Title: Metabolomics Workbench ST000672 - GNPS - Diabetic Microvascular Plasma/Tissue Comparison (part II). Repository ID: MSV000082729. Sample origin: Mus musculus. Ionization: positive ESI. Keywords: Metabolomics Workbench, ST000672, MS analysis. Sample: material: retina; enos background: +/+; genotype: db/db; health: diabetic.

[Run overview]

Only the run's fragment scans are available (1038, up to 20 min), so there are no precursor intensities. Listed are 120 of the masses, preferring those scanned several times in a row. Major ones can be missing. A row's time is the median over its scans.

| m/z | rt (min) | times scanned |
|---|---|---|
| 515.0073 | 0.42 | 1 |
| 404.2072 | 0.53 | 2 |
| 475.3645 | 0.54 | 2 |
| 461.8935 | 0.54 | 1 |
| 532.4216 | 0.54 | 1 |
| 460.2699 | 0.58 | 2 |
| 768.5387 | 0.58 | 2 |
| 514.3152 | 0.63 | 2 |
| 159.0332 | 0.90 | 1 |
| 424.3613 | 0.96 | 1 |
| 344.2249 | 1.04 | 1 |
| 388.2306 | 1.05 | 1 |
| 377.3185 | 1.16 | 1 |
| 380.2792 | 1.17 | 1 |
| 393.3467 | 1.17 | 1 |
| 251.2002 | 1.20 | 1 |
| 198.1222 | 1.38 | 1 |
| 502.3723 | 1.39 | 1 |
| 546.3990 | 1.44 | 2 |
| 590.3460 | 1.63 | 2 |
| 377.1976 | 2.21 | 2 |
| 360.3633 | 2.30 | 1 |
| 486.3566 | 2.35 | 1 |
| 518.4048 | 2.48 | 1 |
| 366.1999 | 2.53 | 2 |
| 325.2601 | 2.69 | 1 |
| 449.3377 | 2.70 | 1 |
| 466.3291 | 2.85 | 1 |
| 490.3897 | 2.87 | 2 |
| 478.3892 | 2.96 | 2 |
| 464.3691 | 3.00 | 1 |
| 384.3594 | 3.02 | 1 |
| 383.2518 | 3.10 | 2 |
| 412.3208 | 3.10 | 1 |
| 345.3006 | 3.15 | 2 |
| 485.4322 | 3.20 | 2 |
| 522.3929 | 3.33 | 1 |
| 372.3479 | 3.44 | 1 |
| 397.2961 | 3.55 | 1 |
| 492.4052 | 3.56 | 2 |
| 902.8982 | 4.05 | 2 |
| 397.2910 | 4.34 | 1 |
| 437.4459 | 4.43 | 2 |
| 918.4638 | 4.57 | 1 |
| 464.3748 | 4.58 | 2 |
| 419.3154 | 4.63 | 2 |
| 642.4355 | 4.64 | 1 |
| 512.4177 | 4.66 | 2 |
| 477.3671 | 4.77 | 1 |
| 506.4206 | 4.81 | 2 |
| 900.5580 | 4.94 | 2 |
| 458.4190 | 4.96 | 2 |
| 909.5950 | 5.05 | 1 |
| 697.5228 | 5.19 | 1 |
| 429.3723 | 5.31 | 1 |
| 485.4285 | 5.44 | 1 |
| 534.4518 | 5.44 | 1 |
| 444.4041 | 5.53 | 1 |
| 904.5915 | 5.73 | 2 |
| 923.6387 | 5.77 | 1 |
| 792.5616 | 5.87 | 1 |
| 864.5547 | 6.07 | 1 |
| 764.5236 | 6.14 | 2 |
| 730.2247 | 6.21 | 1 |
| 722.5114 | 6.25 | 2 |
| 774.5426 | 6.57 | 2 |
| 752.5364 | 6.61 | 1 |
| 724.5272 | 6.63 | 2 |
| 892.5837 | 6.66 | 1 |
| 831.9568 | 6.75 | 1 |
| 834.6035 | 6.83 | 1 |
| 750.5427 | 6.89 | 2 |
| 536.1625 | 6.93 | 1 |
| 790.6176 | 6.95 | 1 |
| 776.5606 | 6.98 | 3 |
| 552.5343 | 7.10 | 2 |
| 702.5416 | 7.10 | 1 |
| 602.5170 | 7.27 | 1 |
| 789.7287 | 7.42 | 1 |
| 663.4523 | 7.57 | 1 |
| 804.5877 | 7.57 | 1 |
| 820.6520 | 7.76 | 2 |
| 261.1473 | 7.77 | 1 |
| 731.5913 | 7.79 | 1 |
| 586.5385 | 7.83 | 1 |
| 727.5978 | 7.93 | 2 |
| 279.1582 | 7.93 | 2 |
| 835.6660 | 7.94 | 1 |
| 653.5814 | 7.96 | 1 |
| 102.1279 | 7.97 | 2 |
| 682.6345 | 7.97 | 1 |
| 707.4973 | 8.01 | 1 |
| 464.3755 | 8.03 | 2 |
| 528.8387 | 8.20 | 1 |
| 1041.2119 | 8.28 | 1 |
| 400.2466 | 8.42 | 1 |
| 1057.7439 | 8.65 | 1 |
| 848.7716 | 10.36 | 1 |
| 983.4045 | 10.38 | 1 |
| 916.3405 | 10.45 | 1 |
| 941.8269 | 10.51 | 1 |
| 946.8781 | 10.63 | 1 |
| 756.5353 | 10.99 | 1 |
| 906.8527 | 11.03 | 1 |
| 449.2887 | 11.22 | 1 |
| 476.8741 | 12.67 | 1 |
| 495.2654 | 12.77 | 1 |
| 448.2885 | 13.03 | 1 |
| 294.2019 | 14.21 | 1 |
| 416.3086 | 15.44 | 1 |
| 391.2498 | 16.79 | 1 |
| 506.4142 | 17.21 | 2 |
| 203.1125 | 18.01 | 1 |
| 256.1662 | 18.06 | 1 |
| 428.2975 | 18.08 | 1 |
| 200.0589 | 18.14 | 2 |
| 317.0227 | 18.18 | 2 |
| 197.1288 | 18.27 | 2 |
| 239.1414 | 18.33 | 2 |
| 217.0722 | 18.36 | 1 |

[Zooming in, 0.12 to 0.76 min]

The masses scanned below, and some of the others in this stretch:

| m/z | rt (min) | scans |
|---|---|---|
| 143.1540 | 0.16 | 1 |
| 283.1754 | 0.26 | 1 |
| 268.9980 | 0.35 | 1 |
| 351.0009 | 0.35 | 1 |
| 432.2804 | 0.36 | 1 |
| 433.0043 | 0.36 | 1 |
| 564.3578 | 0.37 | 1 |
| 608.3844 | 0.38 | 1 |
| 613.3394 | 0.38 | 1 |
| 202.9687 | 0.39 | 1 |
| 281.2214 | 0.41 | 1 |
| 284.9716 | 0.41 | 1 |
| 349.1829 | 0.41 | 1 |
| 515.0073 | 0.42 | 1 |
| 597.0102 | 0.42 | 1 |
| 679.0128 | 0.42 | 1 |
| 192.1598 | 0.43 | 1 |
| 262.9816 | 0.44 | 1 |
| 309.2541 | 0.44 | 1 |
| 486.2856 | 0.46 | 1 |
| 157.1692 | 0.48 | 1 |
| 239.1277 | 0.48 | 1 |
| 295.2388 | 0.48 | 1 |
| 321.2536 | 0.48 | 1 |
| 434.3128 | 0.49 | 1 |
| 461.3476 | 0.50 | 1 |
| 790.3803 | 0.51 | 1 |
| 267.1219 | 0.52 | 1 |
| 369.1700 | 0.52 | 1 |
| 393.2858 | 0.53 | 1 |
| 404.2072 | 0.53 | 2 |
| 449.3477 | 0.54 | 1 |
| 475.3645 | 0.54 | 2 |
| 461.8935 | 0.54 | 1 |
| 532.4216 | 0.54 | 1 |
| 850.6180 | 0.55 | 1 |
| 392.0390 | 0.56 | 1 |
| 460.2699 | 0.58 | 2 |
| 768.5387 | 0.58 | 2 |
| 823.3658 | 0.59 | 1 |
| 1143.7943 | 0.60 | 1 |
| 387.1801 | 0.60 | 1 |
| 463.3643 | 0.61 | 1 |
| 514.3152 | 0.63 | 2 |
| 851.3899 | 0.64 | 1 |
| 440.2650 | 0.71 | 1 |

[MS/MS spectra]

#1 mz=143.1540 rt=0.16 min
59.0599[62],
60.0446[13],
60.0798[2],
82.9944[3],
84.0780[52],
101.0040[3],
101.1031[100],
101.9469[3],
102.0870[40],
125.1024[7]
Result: Small ions: 59.0599 C2H7N2+. No formula scored well. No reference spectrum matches.

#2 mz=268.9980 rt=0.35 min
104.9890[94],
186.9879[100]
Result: Reads as inorganic or metal-containing ion. Confidence 0.80.

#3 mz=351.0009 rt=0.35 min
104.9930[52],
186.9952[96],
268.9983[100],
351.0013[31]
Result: Likely salt cluster ion: C8H12O8Na5+. Confidence 0.88.

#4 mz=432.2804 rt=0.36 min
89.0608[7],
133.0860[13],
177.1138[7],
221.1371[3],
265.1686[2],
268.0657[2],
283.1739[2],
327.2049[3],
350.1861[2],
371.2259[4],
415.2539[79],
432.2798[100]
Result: Likely Nonaethylene glycol, OCCOCCOCCOCCOCCOCCOCCOCCOCCO (C18H38O10, [M+NH4]+). Confidence 0.85. Likely class: Organooxygen compounds.
Peak formulas, by exact mass: 432.2798 = C18H42NO10+ (precursor) | 415.2539 = C18H39O10+ (loss of NH3) | 371.2259 = C16H35O9+ from *OCCOCCOCCOCCOCCOCCOCCOCCO | 177.1138 = C8H17O4+ from *CCOCCOCCOCCO | 133.0860 = C6H13O3+ from *CCOCCOCCO | 89.0608 = C4H9O2+ from *CCOCCO
Structure candidates for C18H38O10 [M+NH4]+, most likely first: Nonaethylene glycol, OCCOCCOCCOCCOCCOCCOCCOCCOCCO (0.85) | something else (0.15)

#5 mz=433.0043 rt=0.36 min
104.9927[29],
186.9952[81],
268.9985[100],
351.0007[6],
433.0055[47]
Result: Likely salt cluster ion: C10H15O10Na6+. Confidence 0.83.

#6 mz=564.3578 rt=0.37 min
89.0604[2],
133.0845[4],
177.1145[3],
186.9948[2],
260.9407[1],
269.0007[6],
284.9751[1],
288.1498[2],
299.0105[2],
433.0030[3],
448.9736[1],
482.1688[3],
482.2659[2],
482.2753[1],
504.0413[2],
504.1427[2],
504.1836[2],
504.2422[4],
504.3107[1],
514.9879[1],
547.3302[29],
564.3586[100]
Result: Tentatively dodecaethylene glycol, OCCOCCOCCOCCOCCOCCOCCOCCOCCOCCOCCOCCO (C24H50O13, [M+NH4]+). A better scan would help confirm this. Confidence 0.59.
Peak formulas, by exact mass: 564.3586 = C24H54NO13+ (precursor) | 547.3302 = C24H51O13+ (loss of NH3) | 133.0845 = C6H13O3+ | 89.0604 = C4H9O2+
Structure candidates for C24H50O13 [M+NH4]+, most likely first: dodecaethylene glycol, OCCOCCOCCOCCOCCOCCOCCOCCOCCOCCOCCOCCO (0.59) | something else (0.41)

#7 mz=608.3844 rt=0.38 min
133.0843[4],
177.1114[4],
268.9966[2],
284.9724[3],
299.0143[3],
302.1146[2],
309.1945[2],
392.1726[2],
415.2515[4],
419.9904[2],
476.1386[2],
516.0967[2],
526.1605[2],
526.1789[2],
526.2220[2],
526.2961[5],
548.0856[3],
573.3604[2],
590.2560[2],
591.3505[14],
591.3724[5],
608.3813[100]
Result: Ion formula C26H58NO14+; adduct and structure open. A better scan would help confirm this.

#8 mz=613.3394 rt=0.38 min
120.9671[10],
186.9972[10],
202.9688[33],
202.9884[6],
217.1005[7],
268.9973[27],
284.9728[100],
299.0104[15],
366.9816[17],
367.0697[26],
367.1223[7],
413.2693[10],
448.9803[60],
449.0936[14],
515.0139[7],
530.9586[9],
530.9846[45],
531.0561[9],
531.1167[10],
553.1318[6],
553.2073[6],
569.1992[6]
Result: Ion formula C26H54NaO14+; adduct and structure open. Another ion of the same compound would help confirm this.

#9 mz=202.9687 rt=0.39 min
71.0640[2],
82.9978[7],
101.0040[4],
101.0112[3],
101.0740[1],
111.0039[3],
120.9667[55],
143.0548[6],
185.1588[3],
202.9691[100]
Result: Likely salt cluster ion: C4H6O4Na2K+. Confidence 0.97.

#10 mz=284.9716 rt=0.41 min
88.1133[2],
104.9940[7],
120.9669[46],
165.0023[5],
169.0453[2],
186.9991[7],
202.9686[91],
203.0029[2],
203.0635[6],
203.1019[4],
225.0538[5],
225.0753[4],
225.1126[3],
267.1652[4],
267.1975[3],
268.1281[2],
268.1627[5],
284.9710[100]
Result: Reads as inorganic or metal-containing ion. Confidence 0.80.

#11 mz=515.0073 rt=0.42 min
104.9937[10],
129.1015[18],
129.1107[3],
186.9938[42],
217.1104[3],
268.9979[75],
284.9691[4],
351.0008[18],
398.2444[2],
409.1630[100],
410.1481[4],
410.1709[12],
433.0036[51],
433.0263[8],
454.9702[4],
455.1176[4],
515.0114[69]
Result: Likely salt cluster ion: C12H18O12Na7+. A better scan would help confirm this. Confidence 0.90.

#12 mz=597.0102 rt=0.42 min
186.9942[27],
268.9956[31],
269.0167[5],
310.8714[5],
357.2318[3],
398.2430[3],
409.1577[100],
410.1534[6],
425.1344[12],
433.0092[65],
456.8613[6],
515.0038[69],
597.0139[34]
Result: Likely salt cluster ion: C14H21O14Na8+. Confidence 0.87.

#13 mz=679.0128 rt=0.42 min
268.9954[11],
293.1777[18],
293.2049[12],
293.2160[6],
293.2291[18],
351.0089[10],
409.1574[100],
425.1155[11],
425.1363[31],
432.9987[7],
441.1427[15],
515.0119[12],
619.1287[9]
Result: Likely salt cluster ion: C16H24O16Na9+. A better scan would help confirm this. Confidence 0.85.

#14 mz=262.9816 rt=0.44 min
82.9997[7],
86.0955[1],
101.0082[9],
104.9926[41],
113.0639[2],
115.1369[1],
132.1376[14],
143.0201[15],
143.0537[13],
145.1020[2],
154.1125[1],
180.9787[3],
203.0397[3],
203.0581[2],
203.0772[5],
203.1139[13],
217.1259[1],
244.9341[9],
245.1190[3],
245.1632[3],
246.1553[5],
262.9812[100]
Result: No formula scored well. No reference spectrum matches.

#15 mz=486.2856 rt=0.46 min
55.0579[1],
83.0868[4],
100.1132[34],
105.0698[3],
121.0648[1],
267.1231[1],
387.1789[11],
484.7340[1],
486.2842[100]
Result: Small ions: 100.1132 C6H14N+, 83.0868 C6H11+. Formula candidates: C28H40NO6+, score 0.44. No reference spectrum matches.

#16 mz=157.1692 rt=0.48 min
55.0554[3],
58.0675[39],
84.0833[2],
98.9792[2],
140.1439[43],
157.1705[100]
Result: Precursor loses NH3 to 140.1439. Small ions: 140.1439 C9H18N+, 55.0554 C4H7+. No formula scored well. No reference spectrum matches.

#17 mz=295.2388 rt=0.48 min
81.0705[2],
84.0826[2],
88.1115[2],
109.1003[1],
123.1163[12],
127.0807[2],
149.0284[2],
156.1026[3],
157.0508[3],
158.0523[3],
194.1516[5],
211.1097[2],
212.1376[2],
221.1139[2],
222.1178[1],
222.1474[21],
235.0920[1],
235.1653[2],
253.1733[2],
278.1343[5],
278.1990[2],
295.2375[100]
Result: Likely formula C17H30N2O2 ([M+H]+, ion C17H31N2O2+). A better scan would help confirm this. Confidence 0.90.
Peak formulas, by exact mass: 295.2375 = C17H31N2O2+ (precursor) | 222.1474 = C13H20NO2+ (loss of C4H11N) | 156.1026 = C8H14NO2+ | 123.1163 = C9H15+ | 109.1003 = C8H13+ | 88.1115 = C5H14N+ | 81.0705 = C6H9+
Structure candidates for C17H30N2O2 [M+H]+, most likely first: CC1(C)CC(N2C(=O)CC(C(C)(C)C)C2=O)CC(C)(C)N1 (0.07) | CCC(C)C1CC(=O)N(C2CC(C)(C)NC(C)(C)C2)C1=O (0.05) | CCCCC1CC(=O)N(C2CC(C)(C)NC(C)(C)C2)C1=O (0.04) | CC(C)CC1CC(=O)N(C2CC(C)(C)NC(C)(C)C2)C1=O (0.03) | something else (0.81)

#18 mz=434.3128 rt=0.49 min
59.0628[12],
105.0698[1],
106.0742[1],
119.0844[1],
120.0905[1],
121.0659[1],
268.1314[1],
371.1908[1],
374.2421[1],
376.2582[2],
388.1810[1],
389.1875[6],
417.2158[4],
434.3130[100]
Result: Ion formula C23H40N5O3+; adduct and structure open. Another ion of the same compound would help confirm this.

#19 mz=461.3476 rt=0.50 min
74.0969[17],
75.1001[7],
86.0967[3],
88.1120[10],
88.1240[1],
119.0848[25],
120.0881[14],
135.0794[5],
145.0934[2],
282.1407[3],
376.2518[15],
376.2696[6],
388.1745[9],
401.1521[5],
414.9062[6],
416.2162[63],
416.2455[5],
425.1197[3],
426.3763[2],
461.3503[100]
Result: Small ions: 88.1120 C5H14N+, 74.0969 C4H12N+. No formula scored well. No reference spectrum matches.

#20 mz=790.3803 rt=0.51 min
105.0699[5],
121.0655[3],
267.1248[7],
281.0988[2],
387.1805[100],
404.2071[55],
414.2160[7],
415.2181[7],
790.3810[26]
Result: Best ion formula, uncertain: C44H56NO12+. Another ion of the same compound would help confirm this. Confidence 0.71.
Peak formulas, by exact mass: 790.3810 = C44H56NO12+ (precursor) | 415.2181 = C17H35O11+ | 414.2160 = C20H32NO8+ | 404.2071 = C22H30NO6+ | 387.1805 = C22H27O6+ | 267.1248 = C14H19O5+ | 105.0699 = C8H9+

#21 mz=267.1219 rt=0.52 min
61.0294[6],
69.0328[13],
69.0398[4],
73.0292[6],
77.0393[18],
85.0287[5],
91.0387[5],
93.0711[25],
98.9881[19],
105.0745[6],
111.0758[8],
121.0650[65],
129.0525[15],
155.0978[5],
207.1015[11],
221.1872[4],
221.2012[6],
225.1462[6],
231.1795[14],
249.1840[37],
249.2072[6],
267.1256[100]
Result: Ion formula C14H19O5+; adduct and structure open. A better scan would help confirm this. Confidence 0.93.
Peak formulas, by exact mass: 267.1256 = C14H19O5+ (precursor) | 207.1015 = C12H15O3+ (loss of C2H4O2) | 121.0650 = C8H9O+ | 93.0711 = C7H9+ | 91.0387 = C3H7O3+ | 85.0287 = C4H5O2+ | 77.0393 = C6H5+ | 73.0292 = C3H5O2+ | 69.0328 = C4H5O+ | 61.0294 = C2H5O2+

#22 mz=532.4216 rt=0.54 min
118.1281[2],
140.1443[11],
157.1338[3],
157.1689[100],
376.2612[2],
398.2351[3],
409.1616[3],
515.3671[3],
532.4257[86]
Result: Small ions: 157.1689 C9H21N2+, 140.1443 C9H18N+. No formula scored well. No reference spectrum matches.

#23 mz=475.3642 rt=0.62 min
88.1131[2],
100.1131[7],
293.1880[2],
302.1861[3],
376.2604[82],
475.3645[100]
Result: Small ions: 100.1131 C6H14N+. Formula candidates: C27H47N4O3+, score 0.12. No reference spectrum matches.

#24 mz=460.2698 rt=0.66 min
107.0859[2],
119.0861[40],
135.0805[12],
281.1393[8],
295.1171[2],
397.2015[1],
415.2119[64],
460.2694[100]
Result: Best ion formula, uncertain: C26H38NO6+. Confidence 0.59.
Peak formulas, by exact mass: 460.2694 = C26H38NO6+ (precursor) | 415.2119 = C24H31O6+ (loss of C2H7N) | 281.1393 = C15H21O5+ | 135.0805 = C9H11O+ | 119.0861 = C9H11+

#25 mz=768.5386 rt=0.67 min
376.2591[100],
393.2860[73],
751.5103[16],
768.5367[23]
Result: Likely formula C21H33N3O3 ([2M+NH4]+, ion C42H70N7O6+). Another ion of the same compound would help confirm this. Confidence 0.71.
Peak formulas, by exact mass: 768.5367 = C42H70N7O6+ (precursor) | 751.5103 = C42H67N6O6+ (loss of NH3)

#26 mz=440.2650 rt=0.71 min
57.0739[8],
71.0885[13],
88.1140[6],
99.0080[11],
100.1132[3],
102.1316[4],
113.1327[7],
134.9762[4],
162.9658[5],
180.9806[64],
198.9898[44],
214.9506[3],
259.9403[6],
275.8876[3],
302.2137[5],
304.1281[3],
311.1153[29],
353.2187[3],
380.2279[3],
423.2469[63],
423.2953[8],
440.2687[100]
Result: Likely Docusate, CCCCC(CC)COC(=O)CC(C(=O)OCC(CC)CCCC)S(=O)(=O)O (C20H38O7S, [M+NH4]+). Confidence 0.75. Likely class: Fatty Acyls.
Peak formulas, by exact mass: 440.2687 = C20H42NO7S+ (precursor) | 311.1153 = C12H23O7S+ | 198.9898 = C4H7O7S+ | 180.9806 = C4H5O6S+ | 134.9762 = C3H3O4S+ | 113.1327 = C8H17+ from *CC(CC)CCCC | 99.0080 = C4H3O3+
Structure candidates for C20H38O7S [M+NH4]+, most likely first: Docusate, CCCCC(CC)COC(=O)CC(C(=O)OCC(CC)CCCC)S(=O)(=O)O (0.75) | 1,4-dioctoxy-1,4-dioxobutane-2-sulfonic acid, CCCCCCCCOC(=O)CC(C(=O)OCCCCCCCC)S(=O)(=O)O (0.04) | something else (0.21)

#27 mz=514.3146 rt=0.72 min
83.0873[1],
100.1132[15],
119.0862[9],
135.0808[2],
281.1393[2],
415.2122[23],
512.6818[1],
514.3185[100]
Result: Small ions: 119.0862 C9H11+, 100.1132 C6H14N+. Formula candidates: C30H44NO6+, score 0.24. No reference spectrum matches.

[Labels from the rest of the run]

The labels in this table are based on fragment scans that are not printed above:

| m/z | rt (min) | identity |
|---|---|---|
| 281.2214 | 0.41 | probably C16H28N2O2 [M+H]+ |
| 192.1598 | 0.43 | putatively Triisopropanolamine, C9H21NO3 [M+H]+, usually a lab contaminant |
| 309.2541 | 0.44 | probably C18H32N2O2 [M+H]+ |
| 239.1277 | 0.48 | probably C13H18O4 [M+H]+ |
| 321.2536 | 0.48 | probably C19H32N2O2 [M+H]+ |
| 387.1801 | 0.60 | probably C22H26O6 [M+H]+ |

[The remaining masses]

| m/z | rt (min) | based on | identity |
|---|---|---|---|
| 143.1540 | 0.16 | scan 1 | unknown |
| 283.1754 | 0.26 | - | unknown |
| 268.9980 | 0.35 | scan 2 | probably an inorganic or metal-containing ion |
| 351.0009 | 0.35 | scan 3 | probably a salt cluster ion |
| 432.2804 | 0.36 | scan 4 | likely Nonaethylene glycol, C18H38O10 [M+NH4]+, usually a lab contaminant |
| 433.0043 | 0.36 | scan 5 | probably a salt cluster ion |
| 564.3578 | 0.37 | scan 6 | tentatively dodecaethylene glycol, C24H50O13 [M+NH4]+, usually a lab contaminant |
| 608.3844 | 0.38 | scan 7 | probably C26H58NO14+ |
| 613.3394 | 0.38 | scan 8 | probably C26H54NaO14+ |
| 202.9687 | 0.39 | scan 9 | probably a salt cluster ion |
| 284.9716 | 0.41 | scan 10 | probably an inorganic or metal-containing ion |
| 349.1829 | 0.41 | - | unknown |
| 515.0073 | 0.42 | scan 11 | probably a salt cluster ion |
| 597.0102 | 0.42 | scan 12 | probably a salt cluster ion |
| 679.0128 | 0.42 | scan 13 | probably a salt cluster ion |
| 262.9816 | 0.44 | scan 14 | unknown |
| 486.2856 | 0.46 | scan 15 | unknown |
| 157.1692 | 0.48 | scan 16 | unknown |
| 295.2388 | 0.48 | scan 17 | probably C17H30N2O2 [M+H]+ |
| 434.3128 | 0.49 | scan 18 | probably C23H40N5O3+ |
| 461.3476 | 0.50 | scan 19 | unknown |
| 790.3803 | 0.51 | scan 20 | tentatively C44H56NO12+ |
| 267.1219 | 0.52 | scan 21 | probably C14H19O5+ |
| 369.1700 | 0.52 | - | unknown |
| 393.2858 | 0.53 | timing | probably [M+NH4]+ of the molecule that gives 768.5387 (C21H33N3O3) |
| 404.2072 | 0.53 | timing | probably [M+NH4]+ of the molecule that gives 387.1801 (C22H26O6) |
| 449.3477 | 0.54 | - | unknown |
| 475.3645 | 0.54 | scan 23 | unknown |
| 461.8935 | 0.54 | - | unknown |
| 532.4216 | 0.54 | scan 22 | unknown |
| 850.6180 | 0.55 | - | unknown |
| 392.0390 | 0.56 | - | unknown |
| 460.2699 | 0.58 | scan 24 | tentatively C26H38NO6+ |
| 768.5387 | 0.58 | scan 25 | probably C21H33N3O3 [2M+NH4]+ |
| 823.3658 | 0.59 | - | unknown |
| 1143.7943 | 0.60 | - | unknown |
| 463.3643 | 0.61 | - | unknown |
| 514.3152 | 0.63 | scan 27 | unknown |
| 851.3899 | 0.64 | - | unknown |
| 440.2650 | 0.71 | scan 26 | likely Docusate, C20H38O7S [M+NH4]+, usually a lab contaminant |

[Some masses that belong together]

- At 0.58 min, 2 masses probably come from one molecule, C21H33N3O3: 768.5387 [2M+NH4]+ and 393.2858 [M+NH4]+.
- At 0.60 min, 2 masses probably come from one molecule, C22H26O6: 387.1801 [M+H]+ and 404.2072 [M+NH4]+.